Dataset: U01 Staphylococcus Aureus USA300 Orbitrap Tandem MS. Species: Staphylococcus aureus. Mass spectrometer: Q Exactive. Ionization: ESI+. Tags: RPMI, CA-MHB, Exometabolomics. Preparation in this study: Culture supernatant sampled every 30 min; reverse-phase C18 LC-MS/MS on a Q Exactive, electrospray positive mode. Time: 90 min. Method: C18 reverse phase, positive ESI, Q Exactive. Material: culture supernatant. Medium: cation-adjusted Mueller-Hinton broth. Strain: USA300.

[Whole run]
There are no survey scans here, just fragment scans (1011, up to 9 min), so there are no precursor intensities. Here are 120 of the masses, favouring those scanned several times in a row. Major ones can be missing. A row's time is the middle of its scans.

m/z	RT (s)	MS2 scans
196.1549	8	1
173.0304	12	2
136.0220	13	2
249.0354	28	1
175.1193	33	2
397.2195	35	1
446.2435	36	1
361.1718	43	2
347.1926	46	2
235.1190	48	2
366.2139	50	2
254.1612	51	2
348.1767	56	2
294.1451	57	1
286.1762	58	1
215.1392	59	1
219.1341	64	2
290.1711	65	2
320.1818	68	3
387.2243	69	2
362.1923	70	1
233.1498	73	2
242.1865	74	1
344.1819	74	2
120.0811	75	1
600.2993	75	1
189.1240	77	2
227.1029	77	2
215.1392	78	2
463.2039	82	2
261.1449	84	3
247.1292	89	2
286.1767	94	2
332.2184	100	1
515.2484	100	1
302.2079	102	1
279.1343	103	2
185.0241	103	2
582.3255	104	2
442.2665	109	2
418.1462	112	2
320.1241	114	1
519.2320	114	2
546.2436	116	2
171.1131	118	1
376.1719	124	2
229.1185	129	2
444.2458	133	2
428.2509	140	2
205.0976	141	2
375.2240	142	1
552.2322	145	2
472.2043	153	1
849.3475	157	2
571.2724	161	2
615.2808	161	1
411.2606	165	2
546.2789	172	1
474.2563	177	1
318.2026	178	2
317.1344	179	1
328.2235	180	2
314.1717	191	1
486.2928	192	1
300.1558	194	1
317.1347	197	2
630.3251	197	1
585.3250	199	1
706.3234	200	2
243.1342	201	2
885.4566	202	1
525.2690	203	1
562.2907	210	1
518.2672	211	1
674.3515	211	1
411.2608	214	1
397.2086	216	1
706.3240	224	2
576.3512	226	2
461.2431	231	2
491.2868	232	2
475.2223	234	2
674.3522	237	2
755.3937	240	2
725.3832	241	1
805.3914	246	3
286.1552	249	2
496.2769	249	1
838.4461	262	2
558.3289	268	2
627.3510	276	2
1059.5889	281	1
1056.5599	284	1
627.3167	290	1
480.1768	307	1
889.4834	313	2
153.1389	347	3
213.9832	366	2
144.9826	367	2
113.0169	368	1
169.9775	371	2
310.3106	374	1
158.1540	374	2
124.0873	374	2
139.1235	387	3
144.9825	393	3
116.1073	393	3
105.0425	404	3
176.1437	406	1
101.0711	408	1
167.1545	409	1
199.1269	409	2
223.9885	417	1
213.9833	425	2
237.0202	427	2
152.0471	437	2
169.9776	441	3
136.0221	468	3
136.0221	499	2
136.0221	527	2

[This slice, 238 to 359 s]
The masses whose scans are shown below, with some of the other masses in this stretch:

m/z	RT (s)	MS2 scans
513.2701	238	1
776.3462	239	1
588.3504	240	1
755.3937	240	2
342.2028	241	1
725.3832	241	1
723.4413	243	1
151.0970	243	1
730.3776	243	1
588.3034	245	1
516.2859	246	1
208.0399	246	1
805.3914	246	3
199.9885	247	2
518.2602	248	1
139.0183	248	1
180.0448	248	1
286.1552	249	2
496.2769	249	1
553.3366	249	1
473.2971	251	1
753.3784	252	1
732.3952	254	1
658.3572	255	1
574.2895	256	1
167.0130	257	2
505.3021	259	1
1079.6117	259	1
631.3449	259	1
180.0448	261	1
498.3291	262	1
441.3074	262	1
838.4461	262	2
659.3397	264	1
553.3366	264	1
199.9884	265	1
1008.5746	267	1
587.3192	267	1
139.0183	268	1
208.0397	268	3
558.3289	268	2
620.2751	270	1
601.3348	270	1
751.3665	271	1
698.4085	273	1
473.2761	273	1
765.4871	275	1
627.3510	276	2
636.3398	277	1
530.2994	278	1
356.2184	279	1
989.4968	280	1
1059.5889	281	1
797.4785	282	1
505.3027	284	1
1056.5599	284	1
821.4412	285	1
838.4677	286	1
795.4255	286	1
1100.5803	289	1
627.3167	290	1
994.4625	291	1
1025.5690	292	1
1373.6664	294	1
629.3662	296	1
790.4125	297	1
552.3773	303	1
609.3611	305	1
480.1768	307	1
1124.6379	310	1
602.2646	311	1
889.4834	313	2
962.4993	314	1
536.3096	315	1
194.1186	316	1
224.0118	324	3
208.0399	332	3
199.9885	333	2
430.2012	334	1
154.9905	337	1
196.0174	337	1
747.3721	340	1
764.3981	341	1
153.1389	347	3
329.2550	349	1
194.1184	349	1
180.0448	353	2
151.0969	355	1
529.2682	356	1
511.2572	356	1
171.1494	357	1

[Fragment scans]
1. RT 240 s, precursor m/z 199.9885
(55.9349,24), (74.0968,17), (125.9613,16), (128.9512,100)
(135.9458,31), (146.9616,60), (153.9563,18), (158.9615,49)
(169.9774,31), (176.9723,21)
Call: Reads as inorganic or metal-containing ion. (p = 0.80)

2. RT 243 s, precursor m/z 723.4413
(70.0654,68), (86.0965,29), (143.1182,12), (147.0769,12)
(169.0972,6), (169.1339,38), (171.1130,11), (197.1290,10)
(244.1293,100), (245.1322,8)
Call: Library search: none. No confident formula. Fragments with one fitting formula: 171.1130 C8H15N2O2+, 169.1339 C9H17N2O+, 147.0769 C5H11N2O3+, 143.1182 C7H15N2O+, 86.0965 C5H12N+, 70.0654 C4H8N+. Often a marker: 86.0965 (leucine or isoleucine immonium), 70.0654 (proline immonium); isomers are possible.

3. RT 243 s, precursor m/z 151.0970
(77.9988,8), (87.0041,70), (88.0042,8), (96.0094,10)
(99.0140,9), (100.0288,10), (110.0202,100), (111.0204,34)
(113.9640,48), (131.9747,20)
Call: Tentative composition C6H15O4+. Some main peaks are unassigned, so the spectrum may be mixed.

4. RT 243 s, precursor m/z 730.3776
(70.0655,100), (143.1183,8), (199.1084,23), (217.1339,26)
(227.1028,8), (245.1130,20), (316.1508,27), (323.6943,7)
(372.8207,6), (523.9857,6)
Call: C35H52N7O10+; most likely C35H51N7O10 as [M+H]+. No structure assigned. This scan alone may not settle the call. (p = 0.86).
Fragment ions:
- m/z 70.0655 C4H8N+
- m/z 143.1183 C7H15N2O+
- m/z 199.1084 C9H15N2O3+
- m/z 217.1339 C13H17N2O+
- m/z 227.1028 C10H15N2O4+
- m/z 245.1130 C10H17N2O5+
- m/z 316.1508 C13H22N3O6+
Ranked candidates for C35H51N7O10 [M+H]+:
- CC(C)CC(NC(=O)CN)C(=O)NC(C)C(=O)N1CCCC1C(=O)NC(Cc1ccccc1)C(=O)N1CCCC1C(=O)NC(CCC(=O)O)C(=O)O (in silico) 0.12
- something else 0.88

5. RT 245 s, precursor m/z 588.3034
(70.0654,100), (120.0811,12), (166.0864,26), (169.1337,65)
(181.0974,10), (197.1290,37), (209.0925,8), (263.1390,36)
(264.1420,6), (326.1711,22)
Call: Tentatively CC(C)C(NC(=O)C1CCCN1)C(=O)NC(CCC(=O)O)C(=O)N1CCCC1C(=O)NC(Cc1ccccc1)C(=O)O or a related isomer (C29H41N5O8, [M+H]+). (p = 0.52).
Fragment ions:
- m/z 70.0654 C4H8N+
- m/z 120.0811 C8H10N+
- m/z 166.0864 C9H12NO2+
- m/z 169.1337 C9H17N2O+
- m/z 181.0974 C9H13N2O2+
- m/z 197.1290 C10H17N2O2+
- m/z 209.0925 C10H13N2O3+
- m/z 263.1390 C14H19N2O3+
- m/z 326.1711 C15H24N3O5+
Ranked candidates for C29H41N5O8 [M+H]+:
- CC(C)C(NC(=O)C1CCCN1)C(=O)NC(CCC(=O)O)C(=O)N1CCCC1C(=O)NC(Cc1ccccc1)C(=O)O 0.39
- CC(C)C(N)C(=O)N1CCCC1C(=O)NC(CCC(=O)O)C(=O)N1CCCC1C(=O)NC(Cc1ccccc1)C(=O)O (in silico) 0.06
- something else 0.55

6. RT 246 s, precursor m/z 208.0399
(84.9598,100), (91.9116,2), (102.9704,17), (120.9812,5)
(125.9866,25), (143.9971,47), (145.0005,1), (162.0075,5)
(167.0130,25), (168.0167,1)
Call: Probably not a sample metabolite as such: calcium adduct ion, CaC7H10N3O2+. (p = 0.60)

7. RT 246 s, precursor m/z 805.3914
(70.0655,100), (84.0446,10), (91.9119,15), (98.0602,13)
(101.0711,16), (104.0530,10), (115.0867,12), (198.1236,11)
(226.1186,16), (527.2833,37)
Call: C37H57N8O10S+; most likely C37H56N8O10S as [M+H]+. No structure assigned. This scan alone may not settle the call. (p = 0.89).
Fragment ions:
- m/z 70.0655 C4H8N+
- m/z 84.0446 C4H6NO+
- m/z 98.0602 C5H8NO+
- m/z 101.0711 C4H9N2O+
- m/z 104.0530 C4H10NS+
- m/z 115.0867 C5H11N2O+
- m/z 198.1236 C9H16N3O2+
- m/z 226.1186 C10H16N3O3+

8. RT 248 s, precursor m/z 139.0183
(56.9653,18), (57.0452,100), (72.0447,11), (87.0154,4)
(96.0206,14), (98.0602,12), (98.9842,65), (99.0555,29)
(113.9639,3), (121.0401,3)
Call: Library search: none. No confident formula. Fragments with one fitting formula: 57.0452 C2H5N2+.

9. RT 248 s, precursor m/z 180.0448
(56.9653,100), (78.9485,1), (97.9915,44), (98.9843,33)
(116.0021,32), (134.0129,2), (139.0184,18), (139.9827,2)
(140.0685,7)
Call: Probably not a sample metabolite as such: calcium adduct ion, CaC6H10N3O+. (p = 0.73)

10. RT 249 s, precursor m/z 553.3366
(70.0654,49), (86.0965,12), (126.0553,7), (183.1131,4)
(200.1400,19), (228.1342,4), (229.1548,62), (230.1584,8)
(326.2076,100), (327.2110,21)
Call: Tentatively CCC(C)C(NC(=O)C(N)CC(N)=O)C(=O)N1CCCC1C(=O)N1CCCC1C(=O)NC(CC(C)C)C(=O)O or a related isomer (C26H44N6O7, [M+H]+). (p = 0.53). Class: Polypeptides.
Fragment ions:
- m/z 70.0654 C4H8N+
- m/z 86.0965 C5H12N+
- m/z 126.0553 C6H8NO2+
- m/z 183.1131 C9H15N2O2+
- m/z 200.1400 C9H18N3O2+
- m/z 228.1342 C10H18N3O3+
- m/z 229.1548 C11H21N2O3+
- m/z 326.2076 C16H28N3O4+

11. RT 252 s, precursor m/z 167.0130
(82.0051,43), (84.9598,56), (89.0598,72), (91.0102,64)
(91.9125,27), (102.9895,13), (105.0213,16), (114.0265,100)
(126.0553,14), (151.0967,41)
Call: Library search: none. No confident formula.

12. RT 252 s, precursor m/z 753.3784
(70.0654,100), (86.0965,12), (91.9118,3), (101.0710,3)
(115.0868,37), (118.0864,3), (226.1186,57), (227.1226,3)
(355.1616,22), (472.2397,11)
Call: C33H53N8O12+; most likely C33H52N8O12 as [M+H]+. No structure assigned. (p = 0.77).
Fragment ions:
- m/z 70.0654 C4H8N+
- m/z 86.0965 C5H12N+
- m/z 115.0868 C5H11N2O+
- m/z 226.1186 C10H16N3O3+
Ranked candidates for C33H52N8O12 [M+H]+:
- CC(C)CC(NC(=O)CNC(=O)C1CCC(=O)N1)C(=O)N1CCCC1C(=O)NC(CCC(N)=O)C(=O)NC(CCC(=O)O)C(=O)NC(C(=O)O)C(C)C (in silico) 0.06
- CCC(C)C(NC(=O)CNC(=O)C1CCC(=O)N1)C(=O)N1CCCC1C(=O)NC(CCC(N)=O)C(=O)NC(CCC(=O)O)C(=O)NC(C(=O)O)C(C)C (in silico) 0.04
- something else 0.90

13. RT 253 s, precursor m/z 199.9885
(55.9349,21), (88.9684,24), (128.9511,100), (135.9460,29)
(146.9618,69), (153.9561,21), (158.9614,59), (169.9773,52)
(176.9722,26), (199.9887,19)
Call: Reads as inorganic or metal-containing ion. (p = 0.80)

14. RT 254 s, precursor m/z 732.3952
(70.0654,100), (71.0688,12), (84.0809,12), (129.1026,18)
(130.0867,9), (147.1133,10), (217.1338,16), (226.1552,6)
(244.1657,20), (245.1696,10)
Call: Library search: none. No confident formula. Fragments with one fitting formula: 147.1133 C6H15N2O2+, 130.0867 C6H12NO2+, 129.1026 C6H13N2O+, 84.0809 C5H10N+, 70.0654 C4H8N+. Often a marker: 70.0654 (proline immonium); isomers are possible.

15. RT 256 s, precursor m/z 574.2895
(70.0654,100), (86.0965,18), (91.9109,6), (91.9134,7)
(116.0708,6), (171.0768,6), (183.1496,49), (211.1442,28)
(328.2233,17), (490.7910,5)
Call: C25H44N5O8S+; most likely C25H43N5O8S as [M+H]+. No structure assigned. This scan alone may not settle the call. (p = 0.89).
Fragment ions:
- m/z 70.0654 C4H8N+
- m/z 86.0965 C5H12N+
- m/z 116.0708 C5H10NO2+
- m/z 171.0768 C7H11N2O3+
- m/z 183.1496 C10H19N2O+
- m/z 211.1442 C11H19N2O2+
- m/z 328.2233 C16H30N3O4+

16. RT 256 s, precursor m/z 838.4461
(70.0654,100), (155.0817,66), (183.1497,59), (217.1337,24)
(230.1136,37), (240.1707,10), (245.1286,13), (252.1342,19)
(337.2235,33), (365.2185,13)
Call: Tentatively CCC(C)C(NC(=O)C1CCCN1C(=O)CNC(=O)C1CCCN1C(=O)C(Cc1ccccc1)NC(=O)C1CCCN1)C(=O)N1CCCC1C(=O)NC(CC(N)=O)C(=O)O or a related isomer (C41H59N9O10, [M+H]+). (p = 0.51).
Fragment ions:
- m/z 70.0654 C4H8N+
- m/z 155.0817 C7H11N2O2+
- m/z 183.1497 C10H19N2O+
- m/z 217.1337 C13H17N2O+
- m/z 230.1136 C9H16N3O4+
- m/z 240.1707 C12H22N3O2+
- m/z 245.1286 C14H17N2O2+
- m/z 252.1342 C12H18N3O3+
Ranked candidates for C41H59N9O10 [M+H]+:
- CCC(C)C(NC(=O)C1CCCN1C(=O)CNC(=O)C1CCCN1C(=O)C(Cc1ccccc1)NC(=O)C1CCCN1)C(=O)N1CCCC1C(=O)NC(CC(N)=O)C(=O)O 0.42
- CC(C)CC(NC(=O)C1CCCN1C(=O)CNC(=O)C1CCCN1C(=O)C(Cc1ccccc1)NC(=O)C1CCCN1)C(=O)N1CCCC1C(=O)NC(CC(N)=O)C(=O)O (in silico) 0.03
- something else 0.55

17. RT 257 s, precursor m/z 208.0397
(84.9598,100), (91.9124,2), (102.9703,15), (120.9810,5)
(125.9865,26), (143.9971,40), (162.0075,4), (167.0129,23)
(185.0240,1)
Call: Probably not a sample metabolite as such: calcium adduct ion, CaC7H10N3O2+. (p = 0.60)

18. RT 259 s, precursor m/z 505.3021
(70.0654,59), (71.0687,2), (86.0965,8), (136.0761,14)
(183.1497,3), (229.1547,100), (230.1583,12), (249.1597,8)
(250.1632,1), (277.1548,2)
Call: Tentatively CCC(C)C(NC(=O)C1CCCN1C(=O)C(NC(=O)C(N)Cc1ccc(O)cc1)C(C)CC)C(=O)O or a related isomer (C26H40N4O6, [M+H]+). (p = 0.53).
Fragment ions:
- m/z 70.0654 C4H8N+
- m/z 86.0965 C5H12N+
- m/z 136.0761 C8H10NO+
- m/z 229.1547 C11H21N2O3+
- m/z 249.1597 C14H21N2O2+

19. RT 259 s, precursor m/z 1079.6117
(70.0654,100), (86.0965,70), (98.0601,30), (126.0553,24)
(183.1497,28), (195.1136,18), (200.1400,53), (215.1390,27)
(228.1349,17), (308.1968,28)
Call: Tentatively CCC(C)C(NC(=O)C(N)CC(N)=O)C(=O)N1CCCC1C(=O)N1CCCC1C(=O)NC(CC(C)C)C(=O)NC(C(=O)NC(CCC(N)=O)C(=O)NC(C(=O)N1CCCC1C(=O)NC(C(=O)O)C(C)C)C(C)O)C(C)O or a related isomer (C49H82N12O15, [M+H]+). (p = 0.52).
Fragment ions:
- m/z 70.0654 C4H8N+
- m/z 86.0965 C5H12N+
- m/z 98.0601 C5H8NO+
- m/z 126.0553 C6H8NO2+
- m/z 183.1497 C10H19N2O+
- m/z 195.1136 C10H15N2O2+
- m/z 200.1400 C9H18N3O2+
- m/z 215.1390 C10H19N2O3+
- m/z 228.1349 C10H18N3O3+
- m/z 308.1968 C16H26N3O3+
Ranked candidates for C49H82N12O15 [M+H]+:
- CCC(C)C(NC(=O)C(N)CC(N)=O)C(=O)N1CCCC1C(=O)N1CCCC1C(=O)NC(CC(C)C)C(=O)NC(C(=O)NC(CCC(N)=O)C(=O)NC(C(=O)N1CCCC1C(=O)NC(C(=O)O)C(C)C)C(C)O)C(C)O 0.25
- something else 0.75

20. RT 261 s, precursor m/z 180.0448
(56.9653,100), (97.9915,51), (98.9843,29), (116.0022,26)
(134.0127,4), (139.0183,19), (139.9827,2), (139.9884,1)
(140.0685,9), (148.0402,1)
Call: Probably not a sample metabolite as such: calcium adduct ion, CaC6H10N3O+. (p = 0.73)

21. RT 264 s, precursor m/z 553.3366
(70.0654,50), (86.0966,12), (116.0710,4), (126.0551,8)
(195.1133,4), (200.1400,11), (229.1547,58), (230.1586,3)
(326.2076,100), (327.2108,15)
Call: Tentatively CCC(C)C(NC(=O)C(N)CC(N)=O)C(=O)N1CCCC1C(=O)N1CCCC1C(=O)NC(CC(C)C)C(=O)O or a related isomer (C26H44N6O7, [M+H]+). (p = 0.53). Class: Polypeptides.
Fragment ions:
- m/z 70.0654 C4H8N+
- m/z 86.0966 C5H12N+
- m/z 126.0551 C6H8NO2+
- m/z 200.1400 C9H18N3O2+
- m/z 229.1547 C11H21N2O3+
- m/z 326.2076 C16H28N3O4+

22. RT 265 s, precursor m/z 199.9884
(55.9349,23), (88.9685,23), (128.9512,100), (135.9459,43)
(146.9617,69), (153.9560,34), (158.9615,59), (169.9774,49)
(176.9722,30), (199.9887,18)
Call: Reads as inorganic or metal-containing ion. (p = 0.80)

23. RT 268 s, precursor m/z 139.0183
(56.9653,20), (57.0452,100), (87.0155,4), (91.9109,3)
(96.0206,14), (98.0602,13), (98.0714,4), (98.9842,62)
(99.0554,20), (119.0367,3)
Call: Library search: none. No confident formula. Fragments with one fitting formula: 57.0452 C2H5N2+.

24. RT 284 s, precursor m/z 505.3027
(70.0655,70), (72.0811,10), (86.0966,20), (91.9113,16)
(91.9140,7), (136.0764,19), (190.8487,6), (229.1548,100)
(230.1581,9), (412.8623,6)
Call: Tentatively CCC(C)C(NC(=O)C1CCCN1C(=O)C(NC(=O)C(N)Cc1ccc(O)cc1)C(C)CC)C(=O)O or a related isomer (C26H40N4O6, [M+H]+). (p = 0.52).
Fragment ions:
- m/z 70.0655 C4H8N+
- m/z 72.0811 C4H10N+
- m/z 86.0966 C5H12N+
- m/z 136.0764 C8H10NO+
- m/z 229.1548 C11H21N2O3+

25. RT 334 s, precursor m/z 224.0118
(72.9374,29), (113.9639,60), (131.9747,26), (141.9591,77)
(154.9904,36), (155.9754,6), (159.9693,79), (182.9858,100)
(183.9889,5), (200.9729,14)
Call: Reads as inorganic or metal-containing ion. (p = 0.80)

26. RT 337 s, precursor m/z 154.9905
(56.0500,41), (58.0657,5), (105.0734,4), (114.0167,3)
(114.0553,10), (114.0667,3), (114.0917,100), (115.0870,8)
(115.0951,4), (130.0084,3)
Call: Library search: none. No confident formula.

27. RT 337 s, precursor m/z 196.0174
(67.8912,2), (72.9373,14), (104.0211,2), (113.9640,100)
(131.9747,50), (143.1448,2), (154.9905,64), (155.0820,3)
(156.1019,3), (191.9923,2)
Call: Reads as inorganic or metal-containing ion. (p = 0.80)

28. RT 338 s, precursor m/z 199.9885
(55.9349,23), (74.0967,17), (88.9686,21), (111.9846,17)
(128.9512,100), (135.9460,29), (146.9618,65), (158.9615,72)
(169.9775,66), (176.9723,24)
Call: Reads as inorganic or metal-containing ion. (p = 0.80)

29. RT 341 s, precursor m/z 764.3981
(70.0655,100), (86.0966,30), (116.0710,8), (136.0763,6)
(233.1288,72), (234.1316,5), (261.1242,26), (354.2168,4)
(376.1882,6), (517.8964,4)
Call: C39H54N7O9+; most likely C39H53N7O9 as [M+H]+. No structure assigned. (p = 0.74).
Fragment ions:
- m/z 70.0655 C4H8N+
- m/z 86.0966 C5H12N+
- m/z 116.0710 C5H10NO2+
- m/z 136.0763 C8H10NO+
- m/z 233.1288 C13H17N2O2+
- m/z 261.1242 C14H17N2O3+

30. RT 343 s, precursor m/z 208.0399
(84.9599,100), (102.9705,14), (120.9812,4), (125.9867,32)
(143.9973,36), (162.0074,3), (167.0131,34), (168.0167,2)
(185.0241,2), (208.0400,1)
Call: Probably not a sample metabolite as such: calcium adduct ion, CaC7H10N3O2+. (p = 0.60)

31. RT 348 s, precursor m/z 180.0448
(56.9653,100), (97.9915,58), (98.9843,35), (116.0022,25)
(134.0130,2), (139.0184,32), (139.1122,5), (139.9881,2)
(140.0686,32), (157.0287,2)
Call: Probably not a sample metabolite as such: calcium adduct ion, CaC6H10N3O+. (p = 0.73)

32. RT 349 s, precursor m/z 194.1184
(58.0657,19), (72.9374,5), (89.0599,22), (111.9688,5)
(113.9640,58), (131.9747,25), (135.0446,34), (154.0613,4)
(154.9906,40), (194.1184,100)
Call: C11H16NO2+; most likely C11H15NO2 as [M+H]+. No structure assigned.

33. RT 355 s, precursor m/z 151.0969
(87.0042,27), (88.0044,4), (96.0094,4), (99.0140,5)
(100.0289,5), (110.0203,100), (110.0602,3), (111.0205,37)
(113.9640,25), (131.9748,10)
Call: Tentative composition C6H15O4+. Some main peaks are unassigned, so the spectrum may be mixed.

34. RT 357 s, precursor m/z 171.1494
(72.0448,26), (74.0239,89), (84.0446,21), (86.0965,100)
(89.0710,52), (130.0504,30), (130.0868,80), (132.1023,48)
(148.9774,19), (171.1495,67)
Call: Tentative composition C9H19N2O+. Possibly formed in the source. Some main peaks are unassigned, so the spectrum may be mixed.

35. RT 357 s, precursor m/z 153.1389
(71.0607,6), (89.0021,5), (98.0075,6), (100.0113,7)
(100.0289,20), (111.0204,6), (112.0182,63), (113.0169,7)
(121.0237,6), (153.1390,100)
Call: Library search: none. No confident formula. Fragments with one fitting formula: 71.0607 C3H7N2+.

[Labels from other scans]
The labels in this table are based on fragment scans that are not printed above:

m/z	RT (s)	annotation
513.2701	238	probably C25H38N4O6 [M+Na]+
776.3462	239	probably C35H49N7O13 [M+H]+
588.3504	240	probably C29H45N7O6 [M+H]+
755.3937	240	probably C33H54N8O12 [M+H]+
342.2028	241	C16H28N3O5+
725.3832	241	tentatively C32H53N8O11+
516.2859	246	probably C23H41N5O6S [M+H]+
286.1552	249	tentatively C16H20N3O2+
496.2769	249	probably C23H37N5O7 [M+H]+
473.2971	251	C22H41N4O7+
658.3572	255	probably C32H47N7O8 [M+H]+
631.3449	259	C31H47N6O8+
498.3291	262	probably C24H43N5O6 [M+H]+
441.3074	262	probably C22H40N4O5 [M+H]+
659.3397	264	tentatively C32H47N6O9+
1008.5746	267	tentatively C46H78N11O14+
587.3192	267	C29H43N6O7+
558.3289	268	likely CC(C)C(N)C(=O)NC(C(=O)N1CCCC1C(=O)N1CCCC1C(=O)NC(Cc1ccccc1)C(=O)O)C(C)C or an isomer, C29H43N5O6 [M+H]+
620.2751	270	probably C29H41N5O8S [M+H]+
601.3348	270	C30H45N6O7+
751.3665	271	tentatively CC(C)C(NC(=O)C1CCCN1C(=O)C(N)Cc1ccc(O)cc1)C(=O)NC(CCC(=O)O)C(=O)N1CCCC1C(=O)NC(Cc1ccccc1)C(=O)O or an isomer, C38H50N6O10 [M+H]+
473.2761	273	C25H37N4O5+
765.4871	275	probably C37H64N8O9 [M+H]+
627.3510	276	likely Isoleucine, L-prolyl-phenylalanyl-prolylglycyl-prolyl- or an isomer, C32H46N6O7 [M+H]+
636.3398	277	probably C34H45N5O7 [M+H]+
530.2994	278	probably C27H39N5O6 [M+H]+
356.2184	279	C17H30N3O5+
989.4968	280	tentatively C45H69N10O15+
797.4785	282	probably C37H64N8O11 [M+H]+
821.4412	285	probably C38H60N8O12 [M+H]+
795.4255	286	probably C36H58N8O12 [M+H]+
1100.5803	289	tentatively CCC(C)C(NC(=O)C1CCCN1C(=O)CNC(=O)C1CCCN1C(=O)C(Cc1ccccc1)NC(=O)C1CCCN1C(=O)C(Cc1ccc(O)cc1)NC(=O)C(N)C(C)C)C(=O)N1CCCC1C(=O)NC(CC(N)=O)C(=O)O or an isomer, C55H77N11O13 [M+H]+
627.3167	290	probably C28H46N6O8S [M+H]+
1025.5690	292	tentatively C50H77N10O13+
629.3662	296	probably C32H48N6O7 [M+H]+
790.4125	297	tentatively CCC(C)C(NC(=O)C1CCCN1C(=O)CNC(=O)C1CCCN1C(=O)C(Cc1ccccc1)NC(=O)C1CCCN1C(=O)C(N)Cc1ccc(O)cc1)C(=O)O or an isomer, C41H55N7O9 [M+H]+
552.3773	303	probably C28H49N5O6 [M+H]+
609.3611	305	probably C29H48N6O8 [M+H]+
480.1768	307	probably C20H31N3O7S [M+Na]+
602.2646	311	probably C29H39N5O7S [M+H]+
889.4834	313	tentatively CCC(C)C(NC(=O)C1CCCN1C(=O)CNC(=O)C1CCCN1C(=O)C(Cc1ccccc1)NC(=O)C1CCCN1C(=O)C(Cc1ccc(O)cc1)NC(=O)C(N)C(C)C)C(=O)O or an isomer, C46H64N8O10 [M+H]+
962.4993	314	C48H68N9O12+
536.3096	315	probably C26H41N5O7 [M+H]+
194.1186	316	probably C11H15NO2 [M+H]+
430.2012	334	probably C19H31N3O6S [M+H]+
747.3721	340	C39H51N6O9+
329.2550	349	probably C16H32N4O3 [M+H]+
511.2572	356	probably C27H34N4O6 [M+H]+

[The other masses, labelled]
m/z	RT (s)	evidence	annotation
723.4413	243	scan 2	unknown
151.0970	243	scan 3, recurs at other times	tentatively C6H15O4+ (the spectrum may be mixed) (perhaps background, or a peak's tail)
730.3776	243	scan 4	probably C35H51N7O10 [M+H]+
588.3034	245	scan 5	tentatively CC(C)C(NC(=O)C1CCCN1)C(=O)NC(CCC(=O)O)C(=O)N1CCCC1C(=O)NC(Cc1ccccc1)C(=O)O or an isomer, C29H41N5O8 [M+H]+
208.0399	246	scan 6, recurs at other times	probably a calcium adduct ion (perhaps background, or a peak's tail)
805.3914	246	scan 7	probably C37H56N8O10S [M+H]+
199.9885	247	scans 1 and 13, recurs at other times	probably an inorganic or metal-containing ion (perhaps background, or a peak's tail)
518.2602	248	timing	probably [M+Na]+ of the molecule that gives 496.2769 (C23H37N5O7)
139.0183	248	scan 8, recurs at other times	unknown (perhaps background, or a peak's tail)
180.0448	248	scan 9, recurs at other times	probably a calcium adduct ion (perhaps background, or a peak's tail)
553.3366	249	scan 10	tentatively CCC(C)C(NC(=O)C(N)CC(N)=O)C(=O)N1CCCC1C(=O)N1CCCC1C(=O)NC(CC(C)C)C(=O)O or an isomer, C26H44N6O7 [M+H]+
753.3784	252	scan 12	probably C33H52N8O12 [M+H]+
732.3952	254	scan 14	unknown
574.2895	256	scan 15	probably C25H43N5O8S [M+H]+
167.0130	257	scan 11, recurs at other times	unknown (perhaps background, or a peak's tail)
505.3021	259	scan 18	tentatively CCC(C)C(NC(=O)C1CCCN1C(=O)C(NC(=O)C(N)Cc1ccc(O)cc1)C(C)CC)C(=O)O or an isomer, C26H40N4O6 [M+H]+
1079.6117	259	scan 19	tentatively CCC(C)C(NC(=O)C(N)CC(N)=O)C(=O)N1CCCC1C(=O)N1CCCC1C(=O)NC(CC(C)C)C(=O)NC(C(=O)NC(CCC(N)=O)C(=O)NC(C(=O)N1CCCC1C(=O)NC(C(=O)O)C(C)C)C(C)O)C(C)O or an isomer, C49H82N12O15 [M+H]+
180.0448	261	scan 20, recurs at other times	probably a calcium adduct ion (perhaps background, or a peak's tail)
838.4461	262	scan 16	tentatively CCC(C)C(NC(=O)C1CCCN1C(=O)CNC(=O)C1CCCN1C(=O)C(Cc1ccccc1)NC(=O)C1CCCN1)C(=O)N1CCCC1C(=O)NC(CC(N)=O)C(=O)O or an isomer, C41H59N9O10 [M+H]+
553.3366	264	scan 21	tentatively CCC(C)C(NC(=O)C(N)CC(N)=O)C(=O)N1CCCC1C(=O)N1CCCC1C(=O)NC(CC(C)C)C(=O)O or an isomer, C26H44N6O7 [M+H]+
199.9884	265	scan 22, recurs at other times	probably an inorganic or metal-containing ion (perhaps background, or a peak's tail)
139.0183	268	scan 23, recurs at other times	unknown (perhaps background, or a peak's tail)
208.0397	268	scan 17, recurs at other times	probably a calcium adduct ion (perhaps background, or a peak's tail)
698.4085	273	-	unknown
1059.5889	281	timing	probably [2M+H]+ of the molecule that gives 530.2994 (C27H39N5O6)
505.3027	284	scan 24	tentatively CCC(C)C(NC(=O)C1CCCN1C(=O)C(NC(=O)C(N)Cc1ccc(O)cc1)C(C)CC)C(=O)O or an isomer, C26H40N4O6 [M+H]+
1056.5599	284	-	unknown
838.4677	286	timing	probably [M+NH4]+ of the molecule that gives 821.4412 (C38H60N8O12)
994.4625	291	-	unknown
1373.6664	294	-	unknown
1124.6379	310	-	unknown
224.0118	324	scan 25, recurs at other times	probably an inorganic or metal-containing ion (perhaps background, or a peak's tail)
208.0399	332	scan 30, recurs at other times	probably a calcium adduct ion (perhaps background, or a peak's tail)
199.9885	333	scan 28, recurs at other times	probably an inorganic or metal-containing ion (perhaps background, or a peak's tail)
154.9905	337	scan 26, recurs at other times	unknown (perhaps background, or a peak's tail)
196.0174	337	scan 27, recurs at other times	probably an inorganic or metal-containing ion (perhaps background, or a peak's tail)
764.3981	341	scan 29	probably C39H53N7O9 [M+H]+
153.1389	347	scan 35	unknown
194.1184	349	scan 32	probably C11H15NO2 [M+H]+
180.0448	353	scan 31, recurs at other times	probably a calcium adduct ion (perhaps background, or a peak's tail)
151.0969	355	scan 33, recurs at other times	tentatively C6H15O4+ (the spectrum may be mixed) (perhaps background, or a peak's tail)
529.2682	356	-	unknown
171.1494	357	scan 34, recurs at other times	tentatively C9H19N2O+ (the spectrum may be mixed) (perhaps background, or a peak's tail)

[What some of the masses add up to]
- At 249 s, 2 masses probably come from one molecule, C23H37N5O7: 496.2769 [M+H]+ and 518.2602 [M+Na]+.
- At 278 s, 2 masses probably come from one molecule, C27H39N5O6: 530.2994 [M+H]+ and 1059.5889 [2M+H]+.
- At 285 s, 2 masses probably come from one molecule, C38H60N8O12: 821.4412 [M+H]+ and 838.4677 [M+NH4]+.